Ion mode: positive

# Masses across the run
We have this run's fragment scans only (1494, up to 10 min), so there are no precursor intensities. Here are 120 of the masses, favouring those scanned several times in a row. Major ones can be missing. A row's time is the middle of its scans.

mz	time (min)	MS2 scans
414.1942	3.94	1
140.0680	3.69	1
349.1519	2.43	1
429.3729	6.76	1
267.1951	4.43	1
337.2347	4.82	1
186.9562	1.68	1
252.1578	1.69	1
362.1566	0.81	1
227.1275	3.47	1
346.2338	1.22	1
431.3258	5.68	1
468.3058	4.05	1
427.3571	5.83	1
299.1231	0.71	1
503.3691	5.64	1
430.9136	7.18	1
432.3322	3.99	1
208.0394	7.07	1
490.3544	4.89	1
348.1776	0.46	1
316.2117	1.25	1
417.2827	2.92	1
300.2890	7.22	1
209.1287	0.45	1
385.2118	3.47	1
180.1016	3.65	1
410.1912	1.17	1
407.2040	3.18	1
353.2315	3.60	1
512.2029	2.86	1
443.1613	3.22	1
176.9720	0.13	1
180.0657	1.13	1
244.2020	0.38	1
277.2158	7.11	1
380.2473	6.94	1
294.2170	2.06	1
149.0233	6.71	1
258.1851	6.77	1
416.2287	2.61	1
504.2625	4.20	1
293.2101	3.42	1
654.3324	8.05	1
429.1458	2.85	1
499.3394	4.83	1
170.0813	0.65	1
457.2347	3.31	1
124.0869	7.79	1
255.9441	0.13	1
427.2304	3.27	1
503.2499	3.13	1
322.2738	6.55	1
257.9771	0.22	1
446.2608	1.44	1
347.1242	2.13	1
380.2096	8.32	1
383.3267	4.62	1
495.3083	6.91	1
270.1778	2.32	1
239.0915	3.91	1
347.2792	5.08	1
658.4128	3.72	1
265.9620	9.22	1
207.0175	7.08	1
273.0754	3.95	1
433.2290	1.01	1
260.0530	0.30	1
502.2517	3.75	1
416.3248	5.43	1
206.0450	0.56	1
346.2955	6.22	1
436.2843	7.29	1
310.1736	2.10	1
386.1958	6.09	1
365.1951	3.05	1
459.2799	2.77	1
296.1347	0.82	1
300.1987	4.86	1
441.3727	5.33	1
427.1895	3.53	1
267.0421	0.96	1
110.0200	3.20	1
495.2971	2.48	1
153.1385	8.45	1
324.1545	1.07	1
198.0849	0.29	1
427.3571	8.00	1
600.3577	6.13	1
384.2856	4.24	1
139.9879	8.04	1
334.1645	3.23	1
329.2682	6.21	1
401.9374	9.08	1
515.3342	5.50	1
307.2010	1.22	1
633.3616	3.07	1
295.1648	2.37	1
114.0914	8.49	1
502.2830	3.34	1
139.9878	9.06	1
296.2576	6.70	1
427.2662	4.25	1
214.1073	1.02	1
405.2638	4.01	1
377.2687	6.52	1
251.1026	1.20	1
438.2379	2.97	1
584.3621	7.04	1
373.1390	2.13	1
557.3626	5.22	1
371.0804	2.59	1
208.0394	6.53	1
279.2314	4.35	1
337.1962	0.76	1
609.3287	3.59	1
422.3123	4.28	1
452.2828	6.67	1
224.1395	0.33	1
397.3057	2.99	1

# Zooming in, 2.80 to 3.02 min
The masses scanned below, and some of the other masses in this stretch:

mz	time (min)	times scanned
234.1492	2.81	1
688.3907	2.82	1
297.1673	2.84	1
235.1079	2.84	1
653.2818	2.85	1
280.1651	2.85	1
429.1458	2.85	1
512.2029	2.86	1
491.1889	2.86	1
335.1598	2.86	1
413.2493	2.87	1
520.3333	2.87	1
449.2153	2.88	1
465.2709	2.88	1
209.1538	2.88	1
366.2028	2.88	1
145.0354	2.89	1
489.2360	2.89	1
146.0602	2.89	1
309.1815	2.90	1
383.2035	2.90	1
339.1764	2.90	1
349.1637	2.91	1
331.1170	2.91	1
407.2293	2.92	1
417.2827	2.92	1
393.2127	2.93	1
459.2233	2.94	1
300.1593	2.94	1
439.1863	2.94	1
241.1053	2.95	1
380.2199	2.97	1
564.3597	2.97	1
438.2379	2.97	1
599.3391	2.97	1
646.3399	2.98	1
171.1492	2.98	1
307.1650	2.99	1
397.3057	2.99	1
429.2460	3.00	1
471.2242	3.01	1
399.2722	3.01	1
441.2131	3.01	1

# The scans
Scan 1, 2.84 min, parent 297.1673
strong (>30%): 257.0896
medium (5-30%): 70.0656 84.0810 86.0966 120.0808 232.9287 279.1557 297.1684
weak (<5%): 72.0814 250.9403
Likely inorganic or metal-containing ion. A better scan would help confirm this. Estimated probability 0.78.

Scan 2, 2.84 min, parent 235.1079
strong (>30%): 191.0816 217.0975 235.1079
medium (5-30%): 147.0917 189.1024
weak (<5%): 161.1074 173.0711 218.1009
Ion formula C12H15N2O3+; adduct and structure open. Estimated probability 1.00.
Annotated peaks: 235.1079: C12H15N2O3+ precursor; 217.0975: C12H13N2O2+ (loss of H2O); 191.0816: C10H11N2O2+ (loss of C2H4O); 189.1024: C11H13N2O+ (loss of CH2O2); 173.0711: C10H9N2O+ (loss of C2H6O2); 161.1074: C10H13N2+ (loss of C2H2O3); 147.0917: C9H11N2+ (loss of C3H4O3)

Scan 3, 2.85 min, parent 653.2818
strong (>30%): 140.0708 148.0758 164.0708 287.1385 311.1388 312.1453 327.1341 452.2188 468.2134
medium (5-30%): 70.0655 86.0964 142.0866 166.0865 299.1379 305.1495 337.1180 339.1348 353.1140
Ion formula probably C33H41N4O10+. Estimated probability 0.54.
Annotated peaks: 468.2134: C25H30N3O6+ (loss of C8H11NO4); 452.2188: C25H30N3O5+; 353.1140: C19H17N2O5+; 339.1348: C19H19N2O4+; 337.1180: C19H17N2O4+; 327.1341: C18H19N2O4+; 312.1453: C15H22NO6+; 311.1388: C18H19N2O3+; 305.1495: C16H21N2O4+; 299.1379: C14H21NO6+•; 287.1385: C16H19N2O3+; 166.0865: C9H12NO2+; 164.0708: C9H10NO2+; 148.0758: C9H10NO+; 142.0866: C7H12NO2+; 140.0708: C7H10NO2+; 86.0964: C5H12N+; 70.0655: C4H8N+

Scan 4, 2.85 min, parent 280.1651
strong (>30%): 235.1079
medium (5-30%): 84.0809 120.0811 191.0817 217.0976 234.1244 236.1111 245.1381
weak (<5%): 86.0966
Ion formula probably C14H22N3O3+. Estimated probability 0.66.
Annotated peaks: 235.1079: C12H15N2O3+ (loss of C2H7N); 234.1244: C12H16N3O2+ (loss of C2H6O); 217.0976: C12H13N2O2+; 191.0817: C10H11N2O2+ (loss of C4H11NO); 120.0811: C8H10N+ (loss of C6H12N2O3); 86.0966: C5H12N+ (loss of C9H10N2O3); 84.0809: C5H10N+ (loss of C9H12N2O3)

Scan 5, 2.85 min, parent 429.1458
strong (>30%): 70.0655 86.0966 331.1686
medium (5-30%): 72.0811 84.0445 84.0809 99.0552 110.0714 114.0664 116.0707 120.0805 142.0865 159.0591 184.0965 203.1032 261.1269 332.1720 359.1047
Ion formula probably C15H30N2O8PS+. Estimated probability 0.68.
Candidates for C15H29N2O8PS [M+H]+, with the chance of each: butanoyl-4'-phosphopantetheine, CCCC(=O)SCCNC(=O)CCNC(=O)C(O)C(C)(C)COP(=O)(O)O: 0.23; not listed: 0.77
Annotated peaks: 359.1047: C11H24N2O7PS+ (loss of C4H6O); 331.1686: C15H27N2O4S+ (loss of H3PO4); 261.1269: C11H21N2O3S+ (loss of C4H9O5P); 203.1032: C8H15N2O4+; 184.0965: C9H14NO3+; 159.0591: C6H11N2OS+; 142.0865: C7H12NO2+; 120.0805: C8H10N+; 116.0707: C5H10NO2+; 99.0552: C4H7N2O+; 86.0966: C5H12N+; 84.0809: C5H10N+; 84.0445: C4H6NO+; 72.0811: C4H10N+; 70.0655: C4H8N+

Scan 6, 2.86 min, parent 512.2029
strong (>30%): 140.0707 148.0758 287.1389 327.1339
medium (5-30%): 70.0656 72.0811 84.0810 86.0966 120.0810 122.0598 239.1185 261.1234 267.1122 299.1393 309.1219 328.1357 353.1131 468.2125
Ion formula probably C26H30N3O8+. Estimated probability 0.75.
Annotated peaks: 468.2125: C25H30N3O6+ (loss of CO2); 353.1131: C19H17N2O5+ (loss of C7H13NO3); 327.1339: C18H19N2O4+ (loss of C8H11NO4); 309.1219: C15H19NO6+•; 299.1393: C17H19N2O3+; 287.1389: C16H19N2O3+; 267.1122: C16H15N2O2+; 261.1234: C14H17N2O3+; 239.1185: C15H15N2O+; 148.0758: C9H10NO+; 140.0707: C7H10NO2+; 122.0598: C7H8NO+; 120.0810: C8H10N+; 86.0966: C5H12N+; 84.0810: C5H10N+; 72.0811: C4H10N+; 70.0656: C4H8N+

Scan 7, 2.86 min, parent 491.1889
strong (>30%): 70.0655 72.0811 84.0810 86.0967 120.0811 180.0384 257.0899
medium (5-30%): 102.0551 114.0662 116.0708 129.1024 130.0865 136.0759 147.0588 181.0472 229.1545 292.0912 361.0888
Ion C24H28N4NaO6+, likely [2M+Na]+ of C12H14N2O3; structure open. Another ion of the same compound would help confirm this. Estimated probability 0.86.
Annotated peaks: 292.0912: C11H15N3NaO5+ (loss of C13H13NO); 257.0899: C12H14N2NaO3+; 229.1545: C11H21N2O3+; 181.0472: C7H10NaO4+; 180.0384: C5H7N3NaO3+; 136.0759: C8H10NO+; 130.0865: C6H12NO2+; 129.1024: C6H13N2O+; 120.0811: C8H10N+; 116.0708: C5H10NO2+; 114.0662: C4H8N3O+; 102.0551: C4H8NO2+; 86.0967: C5H12N+; 84.0810: C5H10N+; 72.0811: C4H10N+; 70.0655: C4H8N+

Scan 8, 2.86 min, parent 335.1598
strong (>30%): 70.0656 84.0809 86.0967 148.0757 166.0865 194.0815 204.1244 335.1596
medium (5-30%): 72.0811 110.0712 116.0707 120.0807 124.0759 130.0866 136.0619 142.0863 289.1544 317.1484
Ion formula probably C17H23N2O5+. Estimated probability 0.53.
Annotated peaks: 335.1596: C17H23N2O5+ precursor; 289.1544: C16H21N2O3+ (loss of CH2O2); 194.0815: C10H12NO3+ (loss of C7H11NO2); 166.0865: C9H12NO2+ (loss of C8H11NO3); 148.0757: C9H10NO+ (loss of C8H13NO4); 142.0863: C7H12NO2+ (loss of C10H11NO3); 130.0866: C6H12NO2+; 124.0759: C7H10NO+; 120.0807: C8H10N+; 116.0707: C5H10NO2+; 86.0967: C5H12N+; 84.0809: C5H10N+; 72.0811: C4H10N+; 70.0656: C4H8N+

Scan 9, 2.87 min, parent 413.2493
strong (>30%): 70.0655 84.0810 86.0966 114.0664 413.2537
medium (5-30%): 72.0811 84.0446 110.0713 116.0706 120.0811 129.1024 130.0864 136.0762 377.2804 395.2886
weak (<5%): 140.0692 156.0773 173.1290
Low-mass fragments fit 173.1290 C8H17N2O2+, 136.0762 C8H10NO+, 130.0864 C6H12NO2+, 129.1024 C6H13N2O+, 120.0811 C8H10N+, 116.0706 C5H10NO2+, 114.0664 C4H8N3O+, 110.0713 C5H8N3+, 86.0966 C5H12N+, 84.0810 C5H10N+, 84.0446 C4H6NO+, 72.0811 C4H10N+, 70.0655 C4H8N+.

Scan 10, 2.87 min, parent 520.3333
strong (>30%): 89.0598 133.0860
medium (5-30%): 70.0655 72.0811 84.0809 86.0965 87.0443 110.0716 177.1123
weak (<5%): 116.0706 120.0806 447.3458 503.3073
Ion formula C22H50NO12+; adduct and structure open. Estimated probability 0.98.
Annotated peaks: 503.3073: C22H47O12+ (loss of NH3); 177.1123: C8H17O4+; 133.0860: C6H13O3+; 89.0598: C4H9O2+; 87.0443: C4H7O2+

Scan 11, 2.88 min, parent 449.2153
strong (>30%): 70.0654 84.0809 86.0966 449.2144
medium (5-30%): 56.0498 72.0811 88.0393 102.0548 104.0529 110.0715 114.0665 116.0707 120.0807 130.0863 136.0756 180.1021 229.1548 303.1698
Low-mass fragments fit 130.0863 C6H12NO2+, 120.0807 C8H10N+, 116.0707 C5H10NO2+, 110.0715 C5H8N3+, 102.0548 C4H8NO2+, 88.0393 C3H6NO2+, 86.0966 C5H12N+, 84.0809 C5H10N+, 72.0811 C4H10N+, 70.0654 C4H8N+, 56.0498 C3H6N+.

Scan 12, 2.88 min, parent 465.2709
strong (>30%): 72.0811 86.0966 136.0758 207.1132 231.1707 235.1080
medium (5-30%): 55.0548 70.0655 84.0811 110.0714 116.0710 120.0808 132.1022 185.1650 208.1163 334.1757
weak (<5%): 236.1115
Ion C23H37N4O6+, likely [M+H]+ of C23H36N4O6; structure open. Estimated probability 0.99.
Annotated peaks: 334.1757: C17H24N3O4+ (loss of C6H13NO2); 235.1080: C12H15N2O3+; 231.1707: C11H23N2O3+; 207.1132: C11H15N2O2+; 185.1650: C10H21N2O+; 136.0758: C8H10NO+; 132.1022: C6H14NO2+; 120.0808: C8H10N+; 116.0710: C5H10NO2+; 110.0714: C5H8N3+; 86.0966: C5H12N+; 84.0811: C5H10N+; 72.0811: C4H10N+; 70.0655: C4H8N+; 55.0548: C4H7+

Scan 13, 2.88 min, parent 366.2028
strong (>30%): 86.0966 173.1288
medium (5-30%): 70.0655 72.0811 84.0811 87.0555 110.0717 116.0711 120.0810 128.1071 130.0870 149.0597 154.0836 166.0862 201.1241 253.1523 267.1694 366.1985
Tentatively Ser-Leu-Phe, CC(C)CC(NC(=O)C(N)CO)C(=O)NC(Cc1ccccc1)C(=O)O or a related isomer (C18H27N3O5, [M+H]+). Estimated probability 0.52.
Candidates for C18H27N3O5 [M+H]+, with the chance of each: Ser-Leu-Phe, CC(C)CC(NC(=O)C(N)CO)C(=O)NC(Cc1ccccc1)C(=O)O: 0.25; Ser-Ile-Phe, CCC(C)C(NC(=O)C(N)CO)C(=O)NC(Cc1ccccc1)C(=O)O: 0.07; not listed: 0.68
Annotated peaks: 366.1985: C18H28N3O5+ precursor; 267.1694: C14H23N2O3+ (loss of C4H5NO2); 201.1241: C9H17N2O3+ (loss of C9H11NO2); 173.1288: C8H17N2O2+ (loss of C10H11NO3); 166.0862: C9H12NO2+; 149.0597: C9H9O2+; 130.0870: C6H12NO2+; 128.1071: C7H14NO+; 120.0810: C8H10N+; 116.0711: C5H10NO2+; 110.0717: C5H8N3+; 87.0555: C3H7N2O+; 86.0966: C5H12N+; 84.0811: C5H10N+; 72.0811: C4H10N+; 70.0655: C4H8N+

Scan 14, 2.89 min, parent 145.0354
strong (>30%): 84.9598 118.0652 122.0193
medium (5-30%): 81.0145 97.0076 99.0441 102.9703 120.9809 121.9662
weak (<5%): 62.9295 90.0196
Low-mass fragments fit 99.0441 C5H7O2+.

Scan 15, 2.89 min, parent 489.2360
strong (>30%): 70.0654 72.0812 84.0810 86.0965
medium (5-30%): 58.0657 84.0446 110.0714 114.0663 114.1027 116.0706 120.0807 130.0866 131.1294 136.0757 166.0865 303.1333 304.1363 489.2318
Ion C24H33N4O7+, likely [M+H]+ of C24H32N4O7; structure open. A better scan would help confirm this. Estimated probability 0.77.
Annotated peaks: 489.2318: C24H33N4O7+ precursor; 303.1333: C16H19N2O4+ (loss of C8H14N2O3); 166.0865: C9H12NO2+; 136.0757: C8H10NO+; 131.1294: C5H15N4+; 130.0866: C6H12NO2+; 120.0807: C8H10N+; 116.0706: C5H10NO2+; 114.1027: C5H12N3+; 114.0663: C4H8N3O+; 110.0714: C5H8N3+; 86.0965: C5H12N+; 84.0810: C5H10N+; 84.0446: C4H6NO+; 72.0812: C4H10N+; 70.0654: C4H8N+; 58.0657: C3H8N+

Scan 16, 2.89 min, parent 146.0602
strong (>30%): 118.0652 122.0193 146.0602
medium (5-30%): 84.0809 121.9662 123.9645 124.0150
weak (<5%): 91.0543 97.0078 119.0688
Ion formula C9H8NO+; adduct and structure open. Estimated probability 0.98. Class: Indoles and derivatives. A better scan would help confirm this.
Annotated peaks: 146.0602: C9H8NO+ precursor; 118.0652: C8H8N+ (loss of CO); 91.0543: C7H7+ (loss of C2HNO)

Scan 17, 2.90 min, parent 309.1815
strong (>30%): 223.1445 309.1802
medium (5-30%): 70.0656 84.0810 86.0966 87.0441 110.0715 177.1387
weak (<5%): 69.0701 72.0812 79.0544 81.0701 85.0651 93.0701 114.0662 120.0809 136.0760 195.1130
Ion formula probably C16H25N2O4+. Estimated probability 0.82.
Annotated peaks: 309.1802: C16H25N2O4+ precursor; 223.1445: C12H19N2O2+ (loss of C4H6O2); 195.1130: C10H15N2O2+ (loss of C6H10O2); 177.1387: C11H17N2+ (loss of C5H8O4); 136.0760: C8H10NO+ (loss of C8H15NO3); 120.0809: C8H10N+ (loss of C8H15NO4); 93.0701: C7H9+; 87.0441: C4H7O2+; 86.0966: C5H12N+; 85.0651: C5H9O+; 84.0810: C5H10N+; 81.0701: C6H9+; 79.0544: C6H7+; 72.0812: C4H10N+; 70.0656: C4H8N+; 69.0701: C5H9+

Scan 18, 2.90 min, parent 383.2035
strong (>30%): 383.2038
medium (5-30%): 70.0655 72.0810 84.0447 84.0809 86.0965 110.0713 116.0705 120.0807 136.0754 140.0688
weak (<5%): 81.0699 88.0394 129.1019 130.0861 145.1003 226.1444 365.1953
Low-mass fragments fit 120.0807 C8H10N+, 116.0705 C5H10NO2+, 110.0713 C5H8N3+, 88.0394 C3H6NO2+, 86.0965 C5H12N+, 84.0809 C5H10N+, 84.0447 C4H6NO+, 81.0699 C6H9+, 72.0810 C4H10N+, 70.0655 C4H8N+. Candidate ion formulas, none certain: C16H27N6O5+ 0.45.

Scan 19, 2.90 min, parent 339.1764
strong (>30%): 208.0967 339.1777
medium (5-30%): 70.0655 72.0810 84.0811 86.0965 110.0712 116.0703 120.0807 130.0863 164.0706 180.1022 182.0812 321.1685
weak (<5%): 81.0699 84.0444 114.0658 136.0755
Candidate ion formulas, none certain: C13H27N2O8+ 0.72. If right, neutral C13H26N2O8, [M+H]+. If C13H27N2O8+: fragments: 208.0967 C11H14NO3+, 182.0812 C9H12NO3+, 180.1022 C10H14NO2+, 164.0706 C9H10NO2+, 136.0755 C8H10NO+, 130.0863 C6H12NO2+, 120.0807 C8H10N+, 116.0703 C5H10NO2+, 86.0965 C5H12N+, 84.0811 C5H10N+, 84.0444 C4H6NO+, 81.0699 C6H9+, 72.0810 C4H10N+, 70.0655 C4H8N+.

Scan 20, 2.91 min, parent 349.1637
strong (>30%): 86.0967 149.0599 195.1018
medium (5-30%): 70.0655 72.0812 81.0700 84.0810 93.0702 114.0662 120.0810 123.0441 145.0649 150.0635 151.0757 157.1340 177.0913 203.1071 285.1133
Low-mass fragments fit 157.1340 C8H17N2O+, 123.0441 C7H7O2+, 120.0810 C8H10N+, 114.0662 C4H8N3O+, 93.0702 C7H9+, 86.0967 C5H12N+, 84.0810 C5H10N+, 81.0700 C6H9+, 72.0812 C4H10N+, 70.0655 C4H8N+.

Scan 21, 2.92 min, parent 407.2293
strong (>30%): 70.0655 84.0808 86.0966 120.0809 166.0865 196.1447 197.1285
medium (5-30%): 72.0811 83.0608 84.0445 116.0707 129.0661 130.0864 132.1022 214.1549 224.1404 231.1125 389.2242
Tentatively Gln-Ile-Phe, CCC(C)C(NC(=O)C(N)CCC(N)=O)C(=O)NC(Cc1ccccc1)C(=O)O or a related isomer (C20H30N4O5, [M+H]+). Estimated probability 0.52. Class: Polypeptides.
Candidates for C20H30N4O5 [M+H]+, with the chance of each: Gln-Ile-Phe, CCC(C)C(NC(=O)C(N)CCC(N)=O)C(=O)NC(Cc1ccccc1)C(=O)O: 0.26; Gln-Leu-Phe, CC(C)CC(NC(=O)C(N)CCC(N)=O)C(=O)NC(Cc1ccccc1)C(=O)O: 0.08; not listed: 0.66
Annotated peaks: 231.1125: C13H15N2O2+ (loss of C7H16N2O3); 224.1404: C11H18N3O2+ (loss of C9H13NO3); 214.1549: C10H20N3O2+ (loss of C10H11NO3); 197.1285: C10H17N2O2+; 196.1447: C10H18N3O+; 166.0865: C9H12NO2+; 132.1022: C6H14NO2+; 130.0864: C6H12NO2+; 129.0661: C5H9N2O2+; 120.0809: C8H10N+; 116.0707: C5H10NO2+; 86.0966: C5H12N+; 84.0808: C5H10N+; 84.0445: C4H6NO+; 83.0608: C4H7N2+; 72.0811: C4H10N+; 70.0655: C4H8N+

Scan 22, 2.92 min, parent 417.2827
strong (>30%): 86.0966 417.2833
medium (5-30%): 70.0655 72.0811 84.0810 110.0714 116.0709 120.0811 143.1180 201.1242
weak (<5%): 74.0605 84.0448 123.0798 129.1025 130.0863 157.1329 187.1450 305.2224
Low-mass fragments fit 143.1180 C7H15N2O+, 130.0863 C6H12NO2+, 129.1025 C6H13N2O+, 120.0811 C8H10N+, 116.0709 C5H10NO2+, 110.0714 C5H8N3+, 86.0966 C5H12N+, 84.0810 C5H10N+, 84.0448 C4H6NO+, 74.0605 C3H8NO+, 72.0811 C4H10N+, 70.0655 C4H8N+.

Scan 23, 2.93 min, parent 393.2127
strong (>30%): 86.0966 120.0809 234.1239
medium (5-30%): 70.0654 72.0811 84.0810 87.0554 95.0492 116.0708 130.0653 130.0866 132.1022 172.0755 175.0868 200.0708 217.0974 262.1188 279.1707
Tentatively Asn-Phe-Leu, CC(C)CC(NC(=O)C(Cc1ccccc1)NC(=O)C(N)CC(N)=O)C(=O)O or a related isomer (C19H28N4O5, [M+H]+). Estimated probability 0.53. Class: Polypeptides.
Candidates for C19H28N4O5 [M+H]+, with the chance of each: Asn-Phe-Leu, CC(C)CC(NC(=O)C(Cc1ccccc1)NC(=O)C(N)CC(N)=O)C(=O)O: 0.32; Asn-Phe-Ile, CCC(C)C(NC(=O)C(Cc1ccccc1)NC(=O)C(N)CC(N)=O)C(=O)O: 0.09; not listed: 0.59
Annotated peaks: 279.1707: C15H23N2O3+ (loss of C4H6N2O2); 262.1188: C13H16N3O3+ (loss of C6H13NO2); 234.1239: C12H16N3O2+ (loss of C7H13NO3); 217.0974: C12H13N2O2+ (loss of C7H16N2O3); 200.0708: C12H10NO2+ (loss of C7H19N3O3); 175.0868: C10H11N2O+; 172.0755: C11H10NO+; 132.1022: C6H14NO2+; 130.0866: C6H12NO2+; 130.0653: C9H8N+; 120.0809: C8H10N+; 116.0708: C5H10NO2+; 95.0492: C6H7O+; 87.0554: C3H7N2O+; 86.0966: C5H12N+; 84.0810: C5H10N+; 72.0811: C4H10N+; 70.0654: C4H8N+

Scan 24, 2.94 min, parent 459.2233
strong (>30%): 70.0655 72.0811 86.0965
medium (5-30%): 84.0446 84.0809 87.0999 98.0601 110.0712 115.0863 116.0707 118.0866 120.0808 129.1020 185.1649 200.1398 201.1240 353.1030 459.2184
Ion formula probably C23H31N4O6+. Another ion of the same compound would help confirm this. Estimated probability 0.54.
Annotated peaks: 201.1240: C9H17N2O3+; 200.1398: C9H18N3O2+; 185.1649: C10H21N2O+; 129.1020: C6H13N2O+; 120.0808: C8H10N+; 118.0866: C5H12NO2+; 116.0707: C5H10NO2+; 115.0863: C5H11N2O+; 110.0712: C5H8N3+; 98.0601: C5H8NO+; 86.0965: C5H12N+; 84.0809: C5H10N+; 84.0446: C4H6NO+; 72.0811: C4H10N+; 70.0655: C4H8N+

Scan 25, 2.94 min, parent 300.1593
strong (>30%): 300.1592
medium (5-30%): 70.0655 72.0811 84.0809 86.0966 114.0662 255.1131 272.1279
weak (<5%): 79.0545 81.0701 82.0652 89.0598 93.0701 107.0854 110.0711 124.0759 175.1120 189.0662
Ion formula probably C18H22NO3+. Estimated probability 0.55.
Annotated peaks: 300.1592: C18H22NO3+ precursor; 272.1279: C16H18NO3+ (loss of C2H4); 175.1120: C12H15O+ (loss of C6H7NO2); 124.0759: C7H10NO+ (loss of C11H12O2); 107.0854: C8H11+ (loss of C10H11NO3); 93.0701: C7H9+; 86.0966: C5H12N+; 84.0809: C5H10N+; 82.0652: C5H8N+; 81.0701: C6H9+; 79.0545: C6H7+; 72.0811: C4H10N+; 70.0655: C4H8N+

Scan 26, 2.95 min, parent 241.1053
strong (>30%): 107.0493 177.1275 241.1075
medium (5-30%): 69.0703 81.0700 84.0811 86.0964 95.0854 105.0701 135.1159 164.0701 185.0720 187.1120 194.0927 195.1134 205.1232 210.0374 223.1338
Low-mass fragments fit 107.0493 C7H7O+, 105.0701 C8H9+, 95.0854 C7H11+, 86.0964 C5H12N+, 84.0811 C5H10N+, 81.0700 C6H9+, 69.0703 C5H9+.

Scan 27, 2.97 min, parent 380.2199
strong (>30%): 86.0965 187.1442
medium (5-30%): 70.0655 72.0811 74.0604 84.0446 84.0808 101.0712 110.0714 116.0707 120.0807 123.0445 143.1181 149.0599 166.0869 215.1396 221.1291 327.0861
Ion C19H30N3O5+, likely [M+H]+ of C19H29N3O5; structure open. Estimated probability 0.95.
Candidates for C19H29N3O5 [M+H]+, with the chance of each: Thr-Ile-Phe, CCC(C)C(NC(=O)C(N)C(C)O)C(=O)NC(Cc1ccccc1)C(=O)O: 0.44; Thr-Leu-Phe, CC(C)CC(NC(=O)C(N)C(C)O)C(=O)NC(Cc1ccccc1)C(=O)O: 0.07; not listed: 0.49
Annotated peaks: 221.1291: C12H17N2O2+ (loss of C7H13NO3); 215.1396: C10H19N2O3+ (loss of C9H11NO2); 187.1442: C9H19N2O2+ (loss of C10H11NO3); 166.0869: C9H12NO2+; 149.0599: C9H9O2+; 143.1181: C7H15N2O+; 123.0445: C7H7O2+; 120.0807: C8H10N+; 116.0707: C5H10NO2+; 110.0714: C5H8N3+; 101.0712: C4H9N2O+; 86.0965: C5H12N+; 84.0808: C5H10N+; 84.0446: C4H6NO+; 74.0604: C3H8NO+; 72.0811: C4H10N+; 70.0655: C4H8N+

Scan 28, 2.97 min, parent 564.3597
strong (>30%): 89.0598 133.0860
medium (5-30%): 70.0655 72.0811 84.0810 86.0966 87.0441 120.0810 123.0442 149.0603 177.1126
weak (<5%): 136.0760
Ion formula C24H54NO13+; adduct and structure open. Estimated probability 1.00. Class: Organooxygen compounds.
Annotated peaks: 177.1126: C8H17O4+; 149.0603: C9H9O2+; 133.0860: C6H13O3+; 123.0442: C7H7O2+; 89.0598: C4H9O2+; 87.0441: C4H7O2+

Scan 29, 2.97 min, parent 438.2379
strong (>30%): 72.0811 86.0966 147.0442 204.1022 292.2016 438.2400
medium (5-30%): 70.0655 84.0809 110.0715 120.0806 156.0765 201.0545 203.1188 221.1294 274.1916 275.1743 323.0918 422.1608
[M+H]+ of C25H31N3O4; best candidate, uncertain: Dicoumaroyl Spermidine, O=C(C=Cc1ccc(O)cc1)NCCCCNCCCNC(=O)C=Cc1ccc(O)cc1. Estimated probability 0.50.
Candidates for C25H31N3O4 [M+H]+, with the chance of each: Dicoumaroyl Spermidine, O=C(C=Cc1ccc(O)cc1)NCCCCNCCCNC(=O)C=Cc1ccc(O)cc1: 0.50; O=C1CC(c2ccc(O)cc2)NCCCN(C(=O)C=Cc2ccc(O)cc2)CCCCN1: 0.09; O=C1CC(c2ccc(O)cc2)NCCCCN(C(=O)C=Cc2ccc(O)cc2)CCCN1 (in silico): 0.03; not listed: 0.38
Annotated peaks: 438.2400: C25H32N3O4+ precursor; 292.2016: C16H26N3O2+ (loss of C9H6O2); 274.1916: C16H24N3O+ (loss of C9H8O3); 221.1294: C12H17N2O2+; 204.1022: C12H14NO2+; 203.1188: C12H15N2O+; 201.0545: C12H9O3+; 156.0765: C6H10N3O2+; 147.0442: C9H7O2+; 120.0806: C8H10N+; 110.0715: C5H8N3+; 86.0966: C5H12N+; 84.0809: C5H10N+; 72.0811: C4H10N+; 70.0655: C4H8N+

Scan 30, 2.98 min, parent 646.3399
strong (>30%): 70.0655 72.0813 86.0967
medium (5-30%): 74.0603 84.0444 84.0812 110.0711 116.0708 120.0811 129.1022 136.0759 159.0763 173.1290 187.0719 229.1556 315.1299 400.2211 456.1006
Ion formula probably C26H57KNO14+. Another ion of the same compound would help confirm this. Estimated probability 0.61.
Annotated peaks: 315.1299: C11H23O10+; 136.0759: C8H10NO+; 120.0811: C8H10N+; 116.0708: C5H10NO2+; 86.0967: C5H12N+; 84.0812: C5H10N+; 84.0444: C4H6NO+; 74.0603: C3H8NO+; 72.0813: C4H10N+; 70.0655: C4H8N+

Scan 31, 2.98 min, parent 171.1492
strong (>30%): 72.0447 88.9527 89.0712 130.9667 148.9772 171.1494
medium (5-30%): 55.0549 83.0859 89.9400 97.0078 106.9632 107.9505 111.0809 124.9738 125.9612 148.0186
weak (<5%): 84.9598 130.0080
Ion C9H19N2O+, likely [M+H]+ of C9H18N2O; structure open. Much of the strong signal is not assigned to this ion.

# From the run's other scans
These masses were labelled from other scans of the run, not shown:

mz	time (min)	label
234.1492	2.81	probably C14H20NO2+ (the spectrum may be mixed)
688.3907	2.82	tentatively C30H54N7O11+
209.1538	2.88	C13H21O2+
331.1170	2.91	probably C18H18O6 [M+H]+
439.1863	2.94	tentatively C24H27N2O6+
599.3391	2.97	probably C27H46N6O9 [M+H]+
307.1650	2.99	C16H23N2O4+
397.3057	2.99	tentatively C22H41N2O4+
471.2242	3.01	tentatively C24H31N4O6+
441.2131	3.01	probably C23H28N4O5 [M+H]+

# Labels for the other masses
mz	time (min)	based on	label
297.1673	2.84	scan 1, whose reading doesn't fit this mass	no label
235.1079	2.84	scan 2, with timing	probably [M+H]+ of the molecule that gives 491.1889 (C12H14N2O3)
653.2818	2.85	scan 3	tentatively C33H41N4O10+
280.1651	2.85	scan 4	tentatively C14H22N3O3+
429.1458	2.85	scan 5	tentatively C15H30N2O8PS+
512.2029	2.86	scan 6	tentatively C26H30N3O8+
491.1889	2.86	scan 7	probably C12H14N2O3 [2M+Na]+
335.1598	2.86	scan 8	tentatively C17H23N2O5+
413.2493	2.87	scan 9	no label
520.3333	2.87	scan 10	C22H50NO12+
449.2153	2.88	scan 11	no label
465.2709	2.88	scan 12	probably C23H36N4O6 [M+H]+
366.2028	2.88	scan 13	tentatively Ser-Leu-Phe or an isomer, C18H27N3O5 [M+H]+
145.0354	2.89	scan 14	no label
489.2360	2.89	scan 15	probably C24H32N4O7 [M+H]+
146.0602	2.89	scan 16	probably C9H8NO+
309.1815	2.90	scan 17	tentatively C16H25N2O4+
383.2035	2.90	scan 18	no label
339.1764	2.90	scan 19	no label
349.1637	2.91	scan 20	no label
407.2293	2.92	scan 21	tentatively Gln-Ile-Phe or an isomer, C20H30N4O5 [M+H]+
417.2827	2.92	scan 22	no label
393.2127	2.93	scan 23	tentatively Asn-Phe-Leu or an isomer, C19H28N4O5 [M+H]+
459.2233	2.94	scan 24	tentatively C23H31N4O6+
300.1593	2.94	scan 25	tentatively C18H22NO3+
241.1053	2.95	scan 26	no label
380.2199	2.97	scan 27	probably C19H29N3O5 [M+H]+
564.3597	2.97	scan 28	C24H54NO13+
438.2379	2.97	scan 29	tentatively Dicoumaroyl Spermidine, C25H31N3O4 [M+H]+
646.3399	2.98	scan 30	tentatively C26H57KNO14+
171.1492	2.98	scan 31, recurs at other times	probably C9H18N2O [M+H]+ (the spectrum may be mixed) (perhaps background, or a peak's tail)
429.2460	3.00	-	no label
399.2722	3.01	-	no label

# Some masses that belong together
- At 2.86 min, 2 masses probably come from one molecule, C12H14N2O3: 491.1889 [2M+Na]+ and 235.1079 [M+H]+.